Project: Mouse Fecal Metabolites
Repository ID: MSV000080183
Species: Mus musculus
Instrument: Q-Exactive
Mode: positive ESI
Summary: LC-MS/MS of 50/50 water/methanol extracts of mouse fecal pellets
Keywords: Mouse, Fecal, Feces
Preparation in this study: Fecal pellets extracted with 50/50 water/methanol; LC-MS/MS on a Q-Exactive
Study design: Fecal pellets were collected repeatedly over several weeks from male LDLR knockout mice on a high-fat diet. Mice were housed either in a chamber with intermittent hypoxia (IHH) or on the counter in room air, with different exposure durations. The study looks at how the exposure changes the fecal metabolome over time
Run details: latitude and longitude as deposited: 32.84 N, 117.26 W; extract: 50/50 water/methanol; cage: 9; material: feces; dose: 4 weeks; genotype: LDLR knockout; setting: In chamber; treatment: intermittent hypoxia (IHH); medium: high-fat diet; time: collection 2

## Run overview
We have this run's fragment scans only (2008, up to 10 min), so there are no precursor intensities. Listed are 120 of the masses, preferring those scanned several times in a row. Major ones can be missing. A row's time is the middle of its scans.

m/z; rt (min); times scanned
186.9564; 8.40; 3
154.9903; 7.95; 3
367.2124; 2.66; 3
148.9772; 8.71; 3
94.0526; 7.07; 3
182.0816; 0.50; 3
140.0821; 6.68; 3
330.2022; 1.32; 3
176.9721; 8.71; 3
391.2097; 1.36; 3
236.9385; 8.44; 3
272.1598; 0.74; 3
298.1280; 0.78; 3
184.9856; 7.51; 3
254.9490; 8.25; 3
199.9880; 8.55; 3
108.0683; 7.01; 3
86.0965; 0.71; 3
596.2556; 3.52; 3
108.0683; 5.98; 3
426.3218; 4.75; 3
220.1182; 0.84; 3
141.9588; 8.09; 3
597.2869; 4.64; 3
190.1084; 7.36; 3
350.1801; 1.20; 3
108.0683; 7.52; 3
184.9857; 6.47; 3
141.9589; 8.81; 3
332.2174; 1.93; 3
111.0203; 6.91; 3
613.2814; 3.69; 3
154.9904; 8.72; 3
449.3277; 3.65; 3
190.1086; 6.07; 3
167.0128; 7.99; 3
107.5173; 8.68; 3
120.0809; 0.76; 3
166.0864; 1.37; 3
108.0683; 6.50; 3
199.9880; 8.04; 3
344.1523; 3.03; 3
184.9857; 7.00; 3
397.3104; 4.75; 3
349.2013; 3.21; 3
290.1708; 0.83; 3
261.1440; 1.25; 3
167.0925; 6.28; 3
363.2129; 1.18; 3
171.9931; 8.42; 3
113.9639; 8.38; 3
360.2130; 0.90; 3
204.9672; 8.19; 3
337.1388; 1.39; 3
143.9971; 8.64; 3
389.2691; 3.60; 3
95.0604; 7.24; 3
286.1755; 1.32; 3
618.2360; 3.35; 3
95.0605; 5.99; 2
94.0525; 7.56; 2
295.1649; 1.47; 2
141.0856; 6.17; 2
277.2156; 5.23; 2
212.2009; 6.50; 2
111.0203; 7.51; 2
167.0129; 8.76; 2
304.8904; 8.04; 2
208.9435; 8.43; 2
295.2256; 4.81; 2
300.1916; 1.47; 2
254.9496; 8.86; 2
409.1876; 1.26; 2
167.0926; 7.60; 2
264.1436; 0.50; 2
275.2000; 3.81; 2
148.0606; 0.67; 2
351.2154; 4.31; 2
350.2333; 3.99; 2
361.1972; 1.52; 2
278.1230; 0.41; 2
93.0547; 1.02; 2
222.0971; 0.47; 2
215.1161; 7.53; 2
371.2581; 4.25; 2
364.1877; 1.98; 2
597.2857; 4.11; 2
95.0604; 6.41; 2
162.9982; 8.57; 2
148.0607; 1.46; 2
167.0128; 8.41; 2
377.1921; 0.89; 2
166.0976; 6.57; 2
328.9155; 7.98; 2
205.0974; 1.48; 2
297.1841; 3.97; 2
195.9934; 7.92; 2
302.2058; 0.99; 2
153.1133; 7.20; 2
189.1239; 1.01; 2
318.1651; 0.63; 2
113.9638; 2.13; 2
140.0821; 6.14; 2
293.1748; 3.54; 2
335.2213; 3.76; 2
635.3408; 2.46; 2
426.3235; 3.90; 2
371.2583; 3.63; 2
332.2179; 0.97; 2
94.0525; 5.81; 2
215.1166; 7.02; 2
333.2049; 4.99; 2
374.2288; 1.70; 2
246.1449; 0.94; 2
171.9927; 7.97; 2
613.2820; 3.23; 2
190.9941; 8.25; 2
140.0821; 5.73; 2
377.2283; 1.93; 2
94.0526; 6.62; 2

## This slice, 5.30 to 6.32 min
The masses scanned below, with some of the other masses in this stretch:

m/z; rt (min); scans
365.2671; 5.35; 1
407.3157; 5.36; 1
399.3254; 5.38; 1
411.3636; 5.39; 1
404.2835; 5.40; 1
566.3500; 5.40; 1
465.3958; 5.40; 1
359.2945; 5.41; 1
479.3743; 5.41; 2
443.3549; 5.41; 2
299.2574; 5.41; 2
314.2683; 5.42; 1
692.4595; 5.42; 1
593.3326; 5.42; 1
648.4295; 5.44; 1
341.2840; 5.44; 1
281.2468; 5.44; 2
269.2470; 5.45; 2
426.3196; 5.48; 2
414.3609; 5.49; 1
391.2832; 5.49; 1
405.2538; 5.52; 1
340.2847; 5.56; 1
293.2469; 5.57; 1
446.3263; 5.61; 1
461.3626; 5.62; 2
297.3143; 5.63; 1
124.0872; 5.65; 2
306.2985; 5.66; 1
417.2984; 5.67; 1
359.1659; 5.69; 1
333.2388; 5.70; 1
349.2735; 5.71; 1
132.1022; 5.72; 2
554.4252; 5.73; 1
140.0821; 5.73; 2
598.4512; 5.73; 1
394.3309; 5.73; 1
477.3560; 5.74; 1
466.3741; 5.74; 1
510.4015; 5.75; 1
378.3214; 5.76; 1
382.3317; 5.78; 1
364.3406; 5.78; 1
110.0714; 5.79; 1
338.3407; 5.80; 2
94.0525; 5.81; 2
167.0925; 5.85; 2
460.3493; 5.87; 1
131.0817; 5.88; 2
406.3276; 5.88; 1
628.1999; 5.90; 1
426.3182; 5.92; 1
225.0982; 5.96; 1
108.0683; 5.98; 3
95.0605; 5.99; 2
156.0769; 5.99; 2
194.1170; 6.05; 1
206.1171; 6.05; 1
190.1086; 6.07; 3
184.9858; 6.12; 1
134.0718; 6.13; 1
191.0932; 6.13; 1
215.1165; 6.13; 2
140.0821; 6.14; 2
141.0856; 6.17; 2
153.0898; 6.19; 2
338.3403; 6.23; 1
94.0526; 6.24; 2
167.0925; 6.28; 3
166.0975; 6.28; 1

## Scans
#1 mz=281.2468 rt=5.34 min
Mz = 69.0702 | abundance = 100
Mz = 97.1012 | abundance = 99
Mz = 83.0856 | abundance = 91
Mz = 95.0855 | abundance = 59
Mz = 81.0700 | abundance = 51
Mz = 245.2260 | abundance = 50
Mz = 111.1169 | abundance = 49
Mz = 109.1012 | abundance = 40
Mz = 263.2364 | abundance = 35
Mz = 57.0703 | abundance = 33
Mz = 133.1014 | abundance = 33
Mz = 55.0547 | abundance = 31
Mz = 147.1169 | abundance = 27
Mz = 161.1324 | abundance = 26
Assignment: The ion is C18H33O2+. (p = 1.00). Class: Fatty Acyls.
Peak formulas, by exact mass: 55.0547 C4H7+ | 57.0703 C4H9+ | 69.0702 C5H9+ | 81.0700 C6H9+ | 83.0856 C6H11+ | 95.0855 C7H11+ | 97.1012 C7H13+ | 109.1012 C8H13+ | 111.1169 C8H15+ | 133.1014 C10H13+ | 147.1169 C11H15+ | 245.2260 C18H29+ | 263.2364 C18H31O+

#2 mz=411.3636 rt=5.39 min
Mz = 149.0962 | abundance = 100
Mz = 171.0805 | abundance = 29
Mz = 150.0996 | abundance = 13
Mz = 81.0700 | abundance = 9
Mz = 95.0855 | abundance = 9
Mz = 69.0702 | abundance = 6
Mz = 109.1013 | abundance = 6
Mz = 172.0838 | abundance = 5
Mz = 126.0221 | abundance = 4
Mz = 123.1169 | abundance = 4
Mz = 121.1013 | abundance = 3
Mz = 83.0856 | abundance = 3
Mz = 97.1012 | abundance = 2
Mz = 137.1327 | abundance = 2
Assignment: Best ion formula, uncertain: C29H47O+. (p = 0.58).
Ranked candidates: 0.07 CC(C)=CCCC(C)CCCC(C)=CCCC1(C)CCc2cc(C)c(C)c(C)c2O1 as [M+H]+ | 0.04 CC(C)=CCCC(C)=CCCC(C)CCCC1(C)CCc2c(C)cc(C)c(C)c2O1 as [M+H]+ (in silico) | 0.03 CC(C)=CCCC(C)CCCC(C)CCCC1(C)CCc2c(C)c(O)c(C)c(C)c2O1 as [M+H-H2O]+ | 0.86 something else
Peak formulas, by exact mass: 69.0702 C5H9+ | 81.0700 C6H9+ | 95.0855 C7H11+ | 109.1013 C8H13+ | 149.0962 C10H13O+ | 171.0805 C12H11O+

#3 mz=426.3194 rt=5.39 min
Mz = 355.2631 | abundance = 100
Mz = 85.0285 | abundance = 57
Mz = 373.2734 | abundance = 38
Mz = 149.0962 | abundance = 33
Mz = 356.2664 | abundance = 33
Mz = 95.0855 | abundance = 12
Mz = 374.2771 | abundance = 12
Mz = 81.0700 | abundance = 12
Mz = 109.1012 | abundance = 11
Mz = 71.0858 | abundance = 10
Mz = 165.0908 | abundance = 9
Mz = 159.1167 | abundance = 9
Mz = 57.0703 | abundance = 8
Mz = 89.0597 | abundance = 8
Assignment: [M+H]+ of CAR 17:2;O, C24H43NO5 (rule-based lipid annotation). Only the carbons, unsaturation and extra oxygens of the chain are known.
Peak formulas, by exact mass: 57.0703 C4H9+ | 71.0858 C5H11+ | 81.0700 C6H9+ | 85.0285 C4H5O2+ | 95.0855 C7H11+ | 109.1012 C8H13+ | 149.0962 C10H13O+ | 159.1167 C12H15+ | 165.0908 C10H13O2+ | 355.2631 C24H35O2+ | 373.2734 C24H37O3+

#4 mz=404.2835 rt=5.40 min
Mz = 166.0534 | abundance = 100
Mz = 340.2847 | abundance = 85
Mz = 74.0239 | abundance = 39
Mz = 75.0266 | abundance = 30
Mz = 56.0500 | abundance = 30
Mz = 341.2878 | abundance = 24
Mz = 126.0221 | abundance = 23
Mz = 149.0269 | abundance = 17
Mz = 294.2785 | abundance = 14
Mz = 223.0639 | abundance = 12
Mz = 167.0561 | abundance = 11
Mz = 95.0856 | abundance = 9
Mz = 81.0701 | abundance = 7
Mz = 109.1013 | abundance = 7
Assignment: Likely formula C21H41NO4S ([M+H]+, ion C21H42NO4S+). (p = 0.98).
Ranked candidates for C21H41NO4S [M+H]+: 0.15 2-(hexadecanoylamino)-4-methylsulfinylbutanoic acid, CCCCCCCCCCCCCCCC(=O)NC(CCS(C)=O)C(=O)O (in silico) | 0.85 something else
Peak formulas, by exact mass: 56.0500 C3H6N+ | 74.0239 C2H4NO2+ | 75.0266 C3H7S+ | 81.0701 C6H9+ | 95.0856 C7H11+ | 109.1013 C8H13+ | 126.0221 C2H8NO3S+ | 149.0269 C5H9O3S+ | 166.0534 C5H12NO3S+ | 294.2785 C19H36NO+ | 340.2847 C20H38NO3+

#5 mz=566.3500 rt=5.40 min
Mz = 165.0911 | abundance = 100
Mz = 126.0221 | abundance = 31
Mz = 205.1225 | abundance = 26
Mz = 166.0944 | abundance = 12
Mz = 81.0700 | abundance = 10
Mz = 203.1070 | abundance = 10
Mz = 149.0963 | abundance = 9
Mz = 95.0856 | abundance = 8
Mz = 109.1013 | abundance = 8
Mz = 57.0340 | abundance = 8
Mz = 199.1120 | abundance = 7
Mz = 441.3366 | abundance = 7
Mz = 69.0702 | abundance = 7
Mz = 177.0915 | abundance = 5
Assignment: Best ion formula, uncertain: C31H52NO6S+. A better scan would help confirm this. (p = 0.74).
Peak formulas, by exact mass: 57.0340 C3H5O+ | 69.0702 C5H9+ | 81.0700 C6H9+ | 95.0856 C7H11+ | 109.1013 C8H13+ | 126.0221 C2H8NO3S+ | 149.0963 C10H13O+ | 165.0911 C10H13O2+ | 177.0915 C11H13O2+ | 199.1120 C14H15O+ | 203.1070 C13H15O2+ | 205.1225 C13H17O2+ | 441.3366 C29H45O3+

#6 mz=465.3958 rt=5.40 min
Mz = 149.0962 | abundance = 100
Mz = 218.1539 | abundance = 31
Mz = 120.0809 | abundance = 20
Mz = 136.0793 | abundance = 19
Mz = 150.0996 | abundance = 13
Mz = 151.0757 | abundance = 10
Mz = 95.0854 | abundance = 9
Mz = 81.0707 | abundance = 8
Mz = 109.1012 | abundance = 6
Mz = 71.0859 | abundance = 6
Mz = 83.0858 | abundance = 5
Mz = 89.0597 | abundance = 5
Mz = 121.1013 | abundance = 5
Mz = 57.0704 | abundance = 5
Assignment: Small ions: 120.0809 C8H10N+, 109.1012 C8H13+, 95.0854 C7H11+, 81.0707 C6H9+, 71.0859 C5H11+. Often a marker: 120.0809 (phenylalanine immonium); isomers are possible. Formula: undetermined. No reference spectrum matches.

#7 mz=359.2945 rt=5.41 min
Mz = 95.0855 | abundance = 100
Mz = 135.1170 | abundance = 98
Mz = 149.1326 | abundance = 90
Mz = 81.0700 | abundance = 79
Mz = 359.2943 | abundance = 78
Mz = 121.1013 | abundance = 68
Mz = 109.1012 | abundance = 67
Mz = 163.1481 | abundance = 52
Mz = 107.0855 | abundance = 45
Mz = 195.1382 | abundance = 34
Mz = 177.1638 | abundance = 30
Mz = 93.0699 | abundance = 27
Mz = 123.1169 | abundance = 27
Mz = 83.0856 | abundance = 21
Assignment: Lithocholic acid, C24H40O3, [M+H-H2O]+, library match (level 2). SMILES OC1CCC2(C)C(CCC3C2CCC2(C)C(C(C)CCC(=O)O)CCC32)C1.
Peak formulas, by exact mass: 81.0700 C6H9+ | 83.0856 C6H11+ | 93.0699 C7H9+ | 95.0855 C7H11+ | 107.0855 C8H11+ | 109.1012 C8H13+ | 121.1013 C9H13+ | 123.1169 C9H15+ | 135.1170 C10H15+ | 149.1326 C11H17+ | 163.1481 C12H19+ | 177.1638 C13H21+ | 195.1382 C12H19O2+ | 359.2943 precursor

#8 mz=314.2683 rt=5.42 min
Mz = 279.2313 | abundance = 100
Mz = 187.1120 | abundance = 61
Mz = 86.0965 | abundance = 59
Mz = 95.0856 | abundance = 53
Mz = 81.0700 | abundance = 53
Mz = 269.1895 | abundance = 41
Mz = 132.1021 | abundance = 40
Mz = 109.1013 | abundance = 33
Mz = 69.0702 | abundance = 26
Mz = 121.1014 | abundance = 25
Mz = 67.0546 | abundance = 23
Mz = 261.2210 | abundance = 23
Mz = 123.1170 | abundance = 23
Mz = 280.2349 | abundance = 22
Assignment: The ion is C18H36NO3+. (p = 1.00).
Peak formulas, by exact mass: 67.0546 C5H7+ | 69.0702 C5H9+ | 81.0700 C6H9+ | 95.0856 C7H11+ | 109.1013 C8H13+ | 121.1014 C9H13+ | 123.1170 C9H15+ | 261.2210 C18H29O+ | 279.2313 C18H31O2+

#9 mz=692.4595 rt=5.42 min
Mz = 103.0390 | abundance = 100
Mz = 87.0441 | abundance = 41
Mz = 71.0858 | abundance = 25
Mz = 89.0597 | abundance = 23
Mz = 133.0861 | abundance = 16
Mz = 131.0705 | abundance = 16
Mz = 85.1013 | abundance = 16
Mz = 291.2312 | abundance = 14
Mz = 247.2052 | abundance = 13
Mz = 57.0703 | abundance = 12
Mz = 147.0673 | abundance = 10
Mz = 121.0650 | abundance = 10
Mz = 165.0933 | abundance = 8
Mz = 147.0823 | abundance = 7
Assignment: Tentatively CCCCCCCCCc1ccc(OCCOCCOCCOCCOCCOCCOCCOCCOCCOCC(=O)O)cc1 or a related isomer (C35H62O12, [M+NH4]+). (p = 0.53).
Ranked candidates for C35H62O12 [M+NH4]+: 0.42 CCCCCCCCCc1ccc(OCCOCCOCCOCCOCCOCCOCCOCCOCCOCC(=O)O)cc1 | 0.06 CCC(C)CCC(CC)c1ccc(OCCOCCOCCOCCOCCOCCOCCOCCOCCOCC(=O)O)cc1 | 0.52 something else
Peak formulas, by exact mass: 57.0703 C4H9+ | 71.0858 C5H11+ | 85.1013 C6H13+ | 87.0441 C4H7O2+ | 89.0597 C4H9O2+ | 103.0390 C4H7O3+ | 121.0650 C8H9O+ | 131.0705 C6H11O3+ | 133.0861 C6H13O3+ | 247.2052 C17H27O+ | 291.2312 C19H31O2+

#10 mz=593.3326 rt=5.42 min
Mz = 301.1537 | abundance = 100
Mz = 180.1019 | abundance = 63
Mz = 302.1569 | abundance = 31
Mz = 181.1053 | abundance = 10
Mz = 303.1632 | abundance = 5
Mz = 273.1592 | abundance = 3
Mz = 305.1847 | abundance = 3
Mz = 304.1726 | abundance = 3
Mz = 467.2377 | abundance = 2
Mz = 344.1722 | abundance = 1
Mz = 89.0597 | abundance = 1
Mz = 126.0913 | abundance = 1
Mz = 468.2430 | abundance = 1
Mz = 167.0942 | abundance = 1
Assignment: The ion is C33H45N4O6+. (p = 1.00). Class: Tetrapyrroles and derivatives.
Peak formulas, by exact mass: 180.1019 C10H14NO2+ | 301.1537 C17H21N2O3+

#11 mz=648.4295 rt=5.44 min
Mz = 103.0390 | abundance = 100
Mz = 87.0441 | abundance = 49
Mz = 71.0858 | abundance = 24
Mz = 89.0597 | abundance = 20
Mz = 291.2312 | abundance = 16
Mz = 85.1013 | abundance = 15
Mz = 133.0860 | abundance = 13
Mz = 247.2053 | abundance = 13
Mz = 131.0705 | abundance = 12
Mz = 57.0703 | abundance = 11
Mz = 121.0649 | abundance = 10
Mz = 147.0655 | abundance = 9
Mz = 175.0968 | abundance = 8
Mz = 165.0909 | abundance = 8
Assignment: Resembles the [M+NH4]+ spectrum of Nonoxynol-9 (CCCCCCCCCc1ccc(OCCOCCOCCOCCOCCOCCOCCOCCOCCO)cc1, m/z 634.4525); the precursor differs by +O -H2. Ion C33H62NO11+, neutral C33H58O11. Treat the relationship as a lead only.
Peak formulas, by exact mass: 57.0703 C4H9+ | 71.0858 C5H11+ | 85.1013 C6H13+ | 87.0441 C4H7O2+ | 89.0597 C4H9O2+ | 103.0390 C4H7O3+ | 121.0649 C8H9O+ | 131.0705 C6H11O3+ | 133.0860 C6H13O3+ | 147.0655 C6H11O4+ | 165.0909 C10H13O2+ | 175.0968 C8H15O4+ | 247.2053 C17H27O+ | 291.2312 C19H31O2+

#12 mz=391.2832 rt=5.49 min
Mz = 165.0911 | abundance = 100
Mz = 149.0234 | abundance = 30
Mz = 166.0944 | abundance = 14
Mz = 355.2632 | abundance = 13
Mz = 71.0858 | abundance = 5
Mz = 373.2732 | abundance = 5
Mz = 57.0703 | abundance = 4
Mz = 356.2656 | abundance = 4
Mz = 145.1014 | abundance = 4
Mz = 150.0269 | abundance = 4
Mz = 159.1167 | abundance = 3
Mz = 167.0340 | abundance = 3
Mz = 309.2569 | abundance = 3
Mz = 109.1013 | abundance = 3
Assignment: Best ion formula, uncertain: C24H39O4+. (p = 0.59).
Ranked candidates for C24H38O4 [M+H]+: 0.11 9'-Carboxy-alpha-chromanol, Cc1c(C)c2c(c(C)c1O)CCC(C)(CCCC(C)CCCC(C)C(=O)O)O2 | 0.07 Apocholic acid, CC(CCC(=O)O)C1CCC2=C3CCC4CC(O)CCC4(C)C3CC(O)C21C | 0.82 something else
Peak formulas, by exact mass: 57.0703 C4H9+ | 71.0858 C5H11+ | 149.0234 C8H5O3+ | 165.0911 C10H13O2+ | 355.2632 C24H35O2+ | 373.2732 C24H37O3+

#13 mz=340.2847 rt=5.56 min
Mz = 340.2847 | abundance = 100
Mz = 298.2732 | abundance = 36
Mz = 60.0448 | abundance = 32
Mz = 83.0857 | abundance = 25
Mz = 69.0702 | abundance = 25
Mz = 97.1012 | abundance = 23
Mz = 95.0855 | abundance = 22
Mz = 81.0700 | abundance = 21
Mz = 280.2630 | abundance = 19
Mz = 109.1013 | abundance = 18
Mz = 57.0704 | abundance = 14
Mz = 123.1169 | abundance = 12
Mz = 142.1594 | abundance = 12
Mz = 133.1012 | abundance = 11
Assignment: Likely formula C20H37NO3 ([M+H]+, ion C20H38NO3+). (p = 0.80).
Peak formulas, by exact mass: 57.0704 C4H9+ | 60.0448 C2H6NO+ | 69.0702 C5H9+ | 81.0700 C6H9+ | 83.0857 C6H11+ | 95.0855 C7H11+ | 97.1012 C7H13+ | 109.1013 C8H13+ | 123.1169 C9H15+ | 133.1012 C10H13+ | 142.1594 C9H20N+ | 280.2630 C18H34NO+ | 298.2732 C18H36NO2+ | 340.2847 precursor

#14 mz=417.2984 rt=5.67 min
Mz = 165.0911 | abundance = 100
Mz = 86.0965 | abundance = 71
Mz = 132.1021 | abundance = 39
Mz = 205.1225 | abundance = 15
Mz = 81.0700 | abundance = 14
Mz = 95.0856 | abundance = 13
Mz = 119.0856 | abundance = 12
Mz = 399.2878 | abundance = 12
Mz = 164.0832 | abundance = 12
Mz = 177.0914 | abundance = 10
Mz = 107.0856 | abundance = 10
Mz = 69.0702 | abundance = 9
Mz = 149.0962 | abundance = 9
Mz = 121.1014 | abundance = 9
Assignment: Neutral losses: H2O to 399.2878. Small ions: 121.1014 C9H13+, 119.0856 C9H11+, 107.0856 C8H11+, 95.0856 C7H11+, 86.0965 C5H12N+, 81.0700 C6H9+, 69.0702 C5H9+. Often a marker: 86.0965 (leucine or isoleucine immonium); isomers are possible. Tentative formulas, best first: C21H41N2O6+ 0.09. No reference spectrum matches.

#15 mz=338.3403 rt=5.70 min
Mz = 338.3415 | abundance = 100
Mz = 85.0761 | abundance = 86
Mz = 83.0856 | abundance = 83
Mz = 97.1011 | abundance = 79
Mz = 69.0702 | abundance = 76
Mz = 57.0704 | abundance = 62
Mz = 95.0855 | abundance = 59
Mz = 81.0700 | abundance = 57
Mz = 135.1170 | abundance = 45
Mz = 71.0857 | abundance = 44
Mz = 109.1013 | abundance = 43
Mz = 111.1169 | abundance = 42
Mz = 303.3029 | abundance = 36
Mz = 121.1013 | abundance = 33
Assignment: The ion is C22H44NO+. (p = 1.00).
Peak formulas, by exact mass: 57.0704 C4H9+ | 69.0702 C5H9+ | 71.0857 C5H11+ | 81.0700 C6H9+ | 83.0856 C6H11+ | 95.0855 C7H11+ | 97.1011 C7H13+ | 109.1013 C8H13+ | 111.1169 C8H15+ | 121.1013 C9H13+ | 135.1170 C10H15+ | 303.3029 C22H39+ | 338.3415 precursor

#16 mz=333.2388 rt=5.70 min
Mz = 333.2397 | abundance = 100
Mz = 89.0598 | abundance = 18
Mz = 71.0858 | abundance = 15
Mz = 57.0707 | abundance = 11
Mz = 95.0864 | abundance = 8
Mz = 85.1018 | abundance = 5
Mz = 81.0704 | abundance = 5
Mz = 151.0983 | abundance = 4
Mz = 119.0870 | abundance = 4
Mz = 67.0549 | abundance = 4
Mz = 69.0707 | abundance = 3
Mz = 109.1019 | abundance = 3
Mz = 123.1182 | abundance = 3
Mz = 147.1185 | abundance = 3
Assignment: Likely formula C19H34O3 ([M+Na]+, ion C19H34NaO3+). This ion alone may not settle the call. (p = 0.77).
Peak formulas, by exact mass: 57.0707 C4H9+ | 67.0549 C5H7+ | 69.0707 C5H9+ | 71.0858 C5H11+ | 81.0704 C6H9+ | 85.1018 C6H13+ | 95.0864 C7H11+ | 109.1019 C8H13+ | 333.2397 precursor

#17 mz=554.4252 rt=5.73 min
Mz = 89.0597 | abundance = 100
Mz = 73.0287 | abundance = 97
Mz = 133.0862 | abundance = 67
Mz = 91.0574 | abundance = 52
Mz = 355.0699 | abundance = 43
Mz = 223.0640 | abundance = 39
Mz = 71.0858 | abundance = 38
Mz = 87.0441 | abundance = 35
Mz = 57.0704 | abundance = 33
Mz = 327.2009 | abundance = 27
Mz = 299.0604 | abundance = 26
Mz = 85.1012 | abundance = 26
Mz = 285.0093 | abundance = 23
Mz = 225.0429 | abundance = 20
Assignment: Likely formula C28H56O9 ([M+NH4]+, ion C28H60NO9+). (p = 0.82).
Ranked candidates for C28H56O9 [M+NH4]+: 0.32 CCCCCCCCCCCCCC(=O)OCCOCCOCCOCCOCCOCCOCCO | 0.68 something else
Peak formulas, by exact mass: 57.0704 C4H9+ | 71.0858 C5H11+ | 73.0287 C3H5O2+ | 85.1012 C6H13+ | 87.0441 C4H7O2+ | 89.0597 C4H9O2+ | 133.0862 C6H13O3+ | 327.2009 C14H31O8+

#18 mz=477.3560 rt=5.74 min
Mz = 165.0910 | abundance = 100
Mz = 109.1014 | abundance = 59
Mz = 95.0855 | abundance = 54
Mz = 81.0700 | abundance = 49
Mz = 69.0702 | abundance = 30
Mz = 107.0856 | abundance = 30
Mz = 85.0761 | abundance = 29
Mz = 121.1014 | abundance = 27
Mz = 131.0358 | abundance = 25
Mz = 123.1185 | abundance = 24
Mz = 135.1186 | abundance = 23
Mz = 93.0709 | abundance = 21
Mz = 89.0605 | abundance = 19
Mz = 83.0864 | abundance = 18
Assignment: Likely formula C29H48O5 ([M+H]+, ion C29H49O5+). A better scan would help confirm this. (p = 0.81).
Ranked candidates for C29H48O5 [M+H]+: 0.18 CC1=C(C)C(=O)C(CCC(C)(O)CCCC(C)CCCC(C)CCCC(C)C(=O)O)=C(C)C1=O | 0.82 something else
Peak formulas, by exact mass: 69.0702 C5H9+ | 81.0700 C6H9+ | 83.0864 C6H11+ | 93.0709 C7H9+ | 95.0855 C7H11+ | 107.0856 C8H11+ | 109.1014 C8H13+ | 121.1014 C9H13+ | 165.0910 C10H13O2+

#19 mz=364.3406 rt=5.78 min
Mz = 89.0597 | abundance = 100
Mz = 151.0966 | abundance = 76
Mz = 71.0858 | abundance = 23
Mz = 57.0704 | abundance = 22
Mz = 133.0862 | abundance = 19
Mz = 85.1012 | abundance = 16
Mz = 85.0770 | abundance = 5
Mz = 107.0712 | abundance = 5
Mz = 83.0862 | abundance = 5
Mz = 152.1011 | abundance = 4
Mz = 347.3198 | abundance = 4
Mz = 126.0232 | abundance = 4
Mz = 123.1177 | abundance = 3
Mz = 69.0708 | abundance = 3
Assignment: Tentatively 2-[2-(2-tetradecoxyethoxy)ethoxy]ethanol, CCCCCCCCCCCCCCOCCOCCOCCO or a related isomer (C20H42O4, [M+NH4]+). (p = 0.63). Class: Organooxygen compounds.
Peak formulas, by exact mass: 57.0704 C4H9+ | 71.0858 C5H11+ | 83.0862 C6H11+ | 85.1012 C6H13+ | 107.0712 C4H11O3+ | 151.0966 C6H15O4+

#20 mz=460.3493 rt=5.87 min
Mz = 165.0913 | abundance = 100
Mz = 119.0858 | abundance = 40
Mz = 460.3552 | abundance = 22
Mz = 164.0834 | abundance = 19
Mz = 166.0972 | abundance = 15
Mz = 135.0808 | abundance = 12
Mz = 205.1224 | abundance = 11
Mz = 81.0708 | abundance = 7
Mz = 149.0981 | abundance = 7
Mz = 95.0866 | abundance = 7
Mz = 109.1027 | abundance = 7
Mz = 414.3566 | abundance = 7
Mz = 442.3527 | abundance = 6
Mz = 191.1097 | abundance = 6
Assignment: The ion is C29H47O4+. The selected precursor is its M+1 isotope peak. (p = 0.98)

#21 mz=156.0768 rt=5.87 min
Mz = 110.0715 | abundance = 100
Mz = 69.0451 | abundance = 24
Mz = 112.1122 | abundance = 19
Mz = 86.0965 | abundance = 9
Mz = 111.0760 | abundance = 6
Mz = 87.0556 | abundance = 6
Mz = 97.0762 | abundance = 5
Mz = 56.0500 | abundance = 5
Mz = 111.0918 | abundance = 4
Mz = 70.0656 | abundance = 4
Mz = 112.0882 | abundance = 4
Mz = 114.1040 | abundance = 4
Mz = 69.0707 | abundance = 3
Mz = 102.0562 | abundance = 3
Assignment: Tentatively histidine, NC(Cc1c[nH]cn1)C(=O)O (C6H9N3O2, [M+H]+). (p = 0.61).
Ranked candidates for C6H9N3O2 [M+H]+: 0.61 histidine, NC(Cc1c[nH]cn1)C(=O)O | 0.39 something else
Peak formulas, by exact mass: 56.0500 C3H6N+ | 69.0451 C3H5N2+ | 87.0556 C3H7N2O+ | 97.0762 C5H9N2+ | 110.0715 C5H8N3+

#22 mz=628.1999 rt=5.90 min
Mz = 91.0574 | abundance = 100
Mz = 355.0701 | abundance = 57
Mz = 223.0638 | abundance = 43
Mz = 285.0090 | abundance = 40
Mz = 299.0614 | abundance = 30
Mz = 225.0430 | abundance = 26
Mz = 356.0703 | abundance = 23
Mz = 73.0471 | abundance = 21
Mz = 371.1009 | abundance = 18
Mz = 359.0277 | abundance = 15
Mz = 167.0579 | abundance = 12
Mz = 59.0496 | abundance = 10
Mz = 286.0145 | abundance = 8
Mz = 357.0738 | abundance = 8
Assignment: Reads as siloxane background ion. (p = 0.95)

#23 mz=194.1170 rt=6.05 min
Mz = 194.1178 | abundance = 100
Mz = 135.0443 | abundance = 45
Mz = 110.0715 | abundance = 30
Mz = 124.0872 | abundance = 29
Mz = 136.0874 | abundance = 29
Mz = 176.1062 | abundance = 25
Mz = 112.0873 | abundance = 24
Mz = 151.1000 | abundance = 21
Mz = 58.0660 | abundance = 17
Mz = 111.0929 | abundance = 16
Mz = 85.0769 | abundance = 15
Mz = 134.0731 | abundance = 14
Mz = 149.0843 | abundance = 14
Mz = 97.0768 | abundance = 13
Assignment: Likely formula C11H15NO2 ([M+H]+, ion C11H16NO2+). (p = 0.85).
Ranked candidates for C11H15NO2 [M+H]+: 0.41 Methedrone, CNC(C)C(=O)c1ccc(OC)cc1 | 0.59 something else
Peak formulas, by exact mass: 58.0660 C3H8N+ | 134.0731 C9H10O+• | 135.0443 C8H7O2+ | 136.0874 C9H12O+• | 149.0843 C9H11NO+• | 151.1000 C9H13NO+• | 176.1062 C11H14NO+ | 194.1178 precursor

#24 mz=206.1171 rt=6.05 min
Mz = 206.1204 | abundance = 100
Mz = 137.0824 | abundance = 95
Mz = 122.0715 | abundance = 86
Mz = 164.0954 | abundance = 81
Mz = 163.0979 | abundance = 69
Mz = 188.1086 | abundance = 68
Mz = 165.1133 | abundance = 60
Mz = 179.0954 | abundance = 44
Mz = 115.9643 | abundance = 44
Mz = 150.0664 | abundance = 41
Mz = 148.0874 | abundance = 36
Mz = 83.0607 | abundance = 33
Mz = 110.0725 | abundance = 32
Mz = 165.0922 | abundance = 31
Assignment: Small ions: 165.0922 C10H13O2+, 83.0607 C4H7N2+. Formula: undetermined. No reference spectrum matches.

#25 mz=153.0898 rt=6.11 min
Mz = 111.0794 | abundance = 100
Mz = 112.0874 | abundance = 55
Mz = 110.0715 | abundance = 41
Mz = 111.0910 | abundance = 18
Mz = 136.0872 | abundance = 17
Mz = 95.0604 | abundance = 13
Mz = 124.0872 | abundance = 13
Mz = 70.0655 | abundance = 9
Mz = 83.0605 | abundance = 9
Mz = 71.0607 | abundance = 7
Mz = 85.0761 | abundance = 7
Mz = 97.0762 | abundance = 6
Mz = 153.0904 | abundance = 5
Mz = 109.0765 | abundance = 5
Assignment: Neutral losses: C2H2O to 111.0794. Small ions: 97.0762 C5H9N2+, 95.0604 C5H7N2+, 85.0761 C4H9N2+, 83.0605 C4H7N2+. Formula: undetermined. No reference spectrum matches.

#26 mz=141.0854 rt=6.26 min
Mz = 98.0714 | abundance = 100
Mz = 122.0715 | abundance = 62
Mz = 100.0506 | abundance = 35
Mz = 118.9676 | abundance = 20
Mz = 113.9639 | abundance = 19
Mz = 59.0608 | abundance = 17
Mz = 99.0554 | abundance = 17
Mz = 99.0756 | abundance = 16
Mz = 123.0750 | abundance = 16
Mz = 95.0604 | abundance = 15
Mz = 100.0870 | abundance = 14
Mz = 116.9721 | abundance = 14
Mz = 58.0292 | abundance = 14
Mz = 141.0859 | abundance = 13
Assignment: Likely formula C6H9N3O ([M+H]+, ion C6H10N3O+). The selected precursor is its M+1 isotope peak. (p = 0.79)

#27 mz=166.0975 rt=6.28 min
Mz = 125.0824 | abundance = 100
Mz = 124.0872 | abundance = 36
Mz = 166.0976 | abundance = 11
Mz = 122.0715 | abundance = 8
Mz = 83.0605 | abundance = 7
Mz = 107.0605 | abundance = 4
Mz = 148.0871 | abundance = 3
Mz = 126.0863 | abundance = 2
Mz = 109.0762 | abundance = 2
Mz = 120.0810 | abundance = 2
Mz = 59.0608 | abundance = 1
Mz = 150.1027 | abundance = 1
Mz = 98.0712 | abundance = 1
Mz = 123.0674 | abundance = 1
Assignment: Best ion formula, uncertain: C8H12N3O+. The call may need more than this one scan.

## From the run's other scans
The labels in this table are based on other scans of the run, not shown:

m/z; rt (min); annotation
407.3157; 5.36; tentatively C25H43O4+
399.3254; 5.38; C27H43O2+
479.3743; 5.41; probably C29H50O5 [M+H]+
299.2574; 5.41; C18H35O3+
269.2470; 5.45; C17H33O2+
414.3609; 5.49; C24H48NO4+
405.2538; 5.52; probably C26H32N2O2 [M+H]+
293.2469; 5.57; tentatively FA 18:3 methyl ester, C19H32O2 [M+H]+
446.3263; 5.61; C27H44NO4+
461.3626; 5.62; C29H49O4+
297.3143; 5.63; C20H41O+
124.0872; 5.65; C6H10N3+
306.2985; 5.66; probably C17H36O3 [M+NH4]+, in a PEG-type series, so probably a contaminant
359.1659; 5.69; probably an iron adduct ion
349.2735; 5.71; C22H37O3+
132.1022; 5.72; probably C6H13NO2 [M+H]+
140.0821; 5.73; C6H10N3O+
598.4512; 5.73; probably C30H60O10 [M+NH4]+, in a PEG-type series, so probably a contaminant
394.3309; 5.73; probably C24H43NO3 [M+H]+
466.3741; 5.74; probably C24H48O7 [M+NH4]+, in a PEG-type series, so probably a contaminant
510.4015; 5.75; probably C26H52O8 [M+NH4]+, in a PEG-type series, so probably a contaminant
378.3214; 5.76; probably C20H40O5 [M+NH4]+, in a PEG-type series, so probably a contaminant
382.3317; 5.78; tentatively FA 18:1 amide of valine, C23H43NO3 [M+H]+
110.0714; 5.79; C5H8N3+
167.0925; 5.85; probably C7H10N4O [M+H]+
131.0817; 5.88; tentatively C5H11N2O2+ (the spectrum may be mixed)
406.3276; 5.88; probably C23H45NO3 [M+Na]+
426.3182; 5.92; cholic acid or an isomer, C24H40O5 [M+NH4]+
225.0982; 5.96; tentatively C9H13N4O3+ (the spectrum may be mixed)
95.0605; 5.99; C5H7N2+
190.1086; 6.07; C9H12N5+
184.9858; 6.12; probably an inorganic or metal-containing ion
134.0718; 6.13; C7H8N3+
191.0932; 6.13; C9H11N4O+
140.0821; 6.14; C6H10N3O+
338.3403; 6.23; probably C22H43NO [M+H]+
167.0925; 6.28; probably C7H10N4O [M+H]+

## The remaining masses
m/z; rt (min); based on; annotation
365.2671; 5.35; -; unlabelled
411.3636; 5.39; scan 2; tentatively C29H47O+
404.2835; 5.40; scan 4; probably C21H41NO4S [M+H]+
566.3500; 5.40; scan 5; tentatively C31H52NO6S+
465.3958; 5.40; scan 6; unlabelled
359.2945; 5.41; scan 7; putatively Lithocholic acid, C24H40O3 [M+H-H2O]+
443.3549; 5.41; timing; probably [M+H-2H2O]+ of the molecule that gives 479.3743 (C29H50O5)
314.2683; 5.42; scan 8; C18H36NO3+
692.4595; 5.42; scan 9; tentatively CCCCCCCCCc1ccc(OCCOCCOCCOCCOCCOCCOCCOCCOCCOCC(=O)O)cc1 or an isomer, C35H62O12 [M+NH4]+, usually a lab contaminant
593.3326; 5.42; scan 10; C33H45N4O6+
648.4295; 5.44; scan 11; probably C33H58O11 [M+NH4]+
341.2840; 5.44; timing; probably [M+H-2H2O]+ of the molecule that gives 359.2945 (putatively Lithocholic acid)
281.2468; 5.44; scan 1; C18H33O2+
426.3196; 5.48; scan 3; CAR 17:2;O, C24H43NO5 [M+H]+
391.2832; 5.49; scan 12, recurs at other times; tentatively C24H39O4+ (perhaps background, or a peak's tail)
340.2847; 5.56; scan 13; probably C20H37NO3 [M+H]+
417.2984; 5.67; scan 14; unlabelled
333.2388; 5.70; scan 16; probably C19H34O3 [M+Na]+
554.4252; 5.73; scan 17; probably C28H56O9 [M+NH4]+, in a PEG-type series, so probably a contaminant
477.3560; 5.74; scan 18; probably C29H48O5 [M+H]+
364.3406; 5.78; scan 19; tentatively 2-[2-(2-tetradecoxyethoxy)ethoxy]ethanol or an isomer, C20H42O4 [M+NH4]+, usually a lab contaminant
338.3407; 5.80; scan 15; C22H44NO+
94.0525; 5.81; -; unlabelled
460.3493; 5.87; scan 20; perhaps an isotope peak of C29H47O4+
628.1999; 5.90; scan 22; probably a siloxane background ion
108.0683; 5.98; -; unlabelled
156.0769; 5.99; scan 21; tentatively histidine, C6H9N3O2 [M+H]+
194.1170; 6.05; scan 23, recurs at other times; probably C11H15NO2 [M+H]+ (perhaps background, or a peak's tail)
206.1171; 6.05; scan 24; unlabelled
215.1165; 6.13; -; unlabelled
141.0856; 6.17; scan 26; perhaps an isotope peak of C6H10N3O+
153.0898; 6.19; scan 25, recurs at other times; unlabelled (perhaps background, or a peak's tail)
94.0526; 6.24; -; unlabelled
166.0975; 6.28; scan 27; tentatively C8H12N3O+

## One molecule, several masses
- At 5.41 min, 2 masses probably come from one molecule, putatively Lithocholic acid (C24H40O3): 359.2945 [M+H-H2O]+ and 341.2840 [M+H-2H2O]+.
- At 5.41 min, 2 masses probably come from one molecule, C29H50O5: 479.3743 [M+H]+ and 443.3549 [M+H-2H2O]+.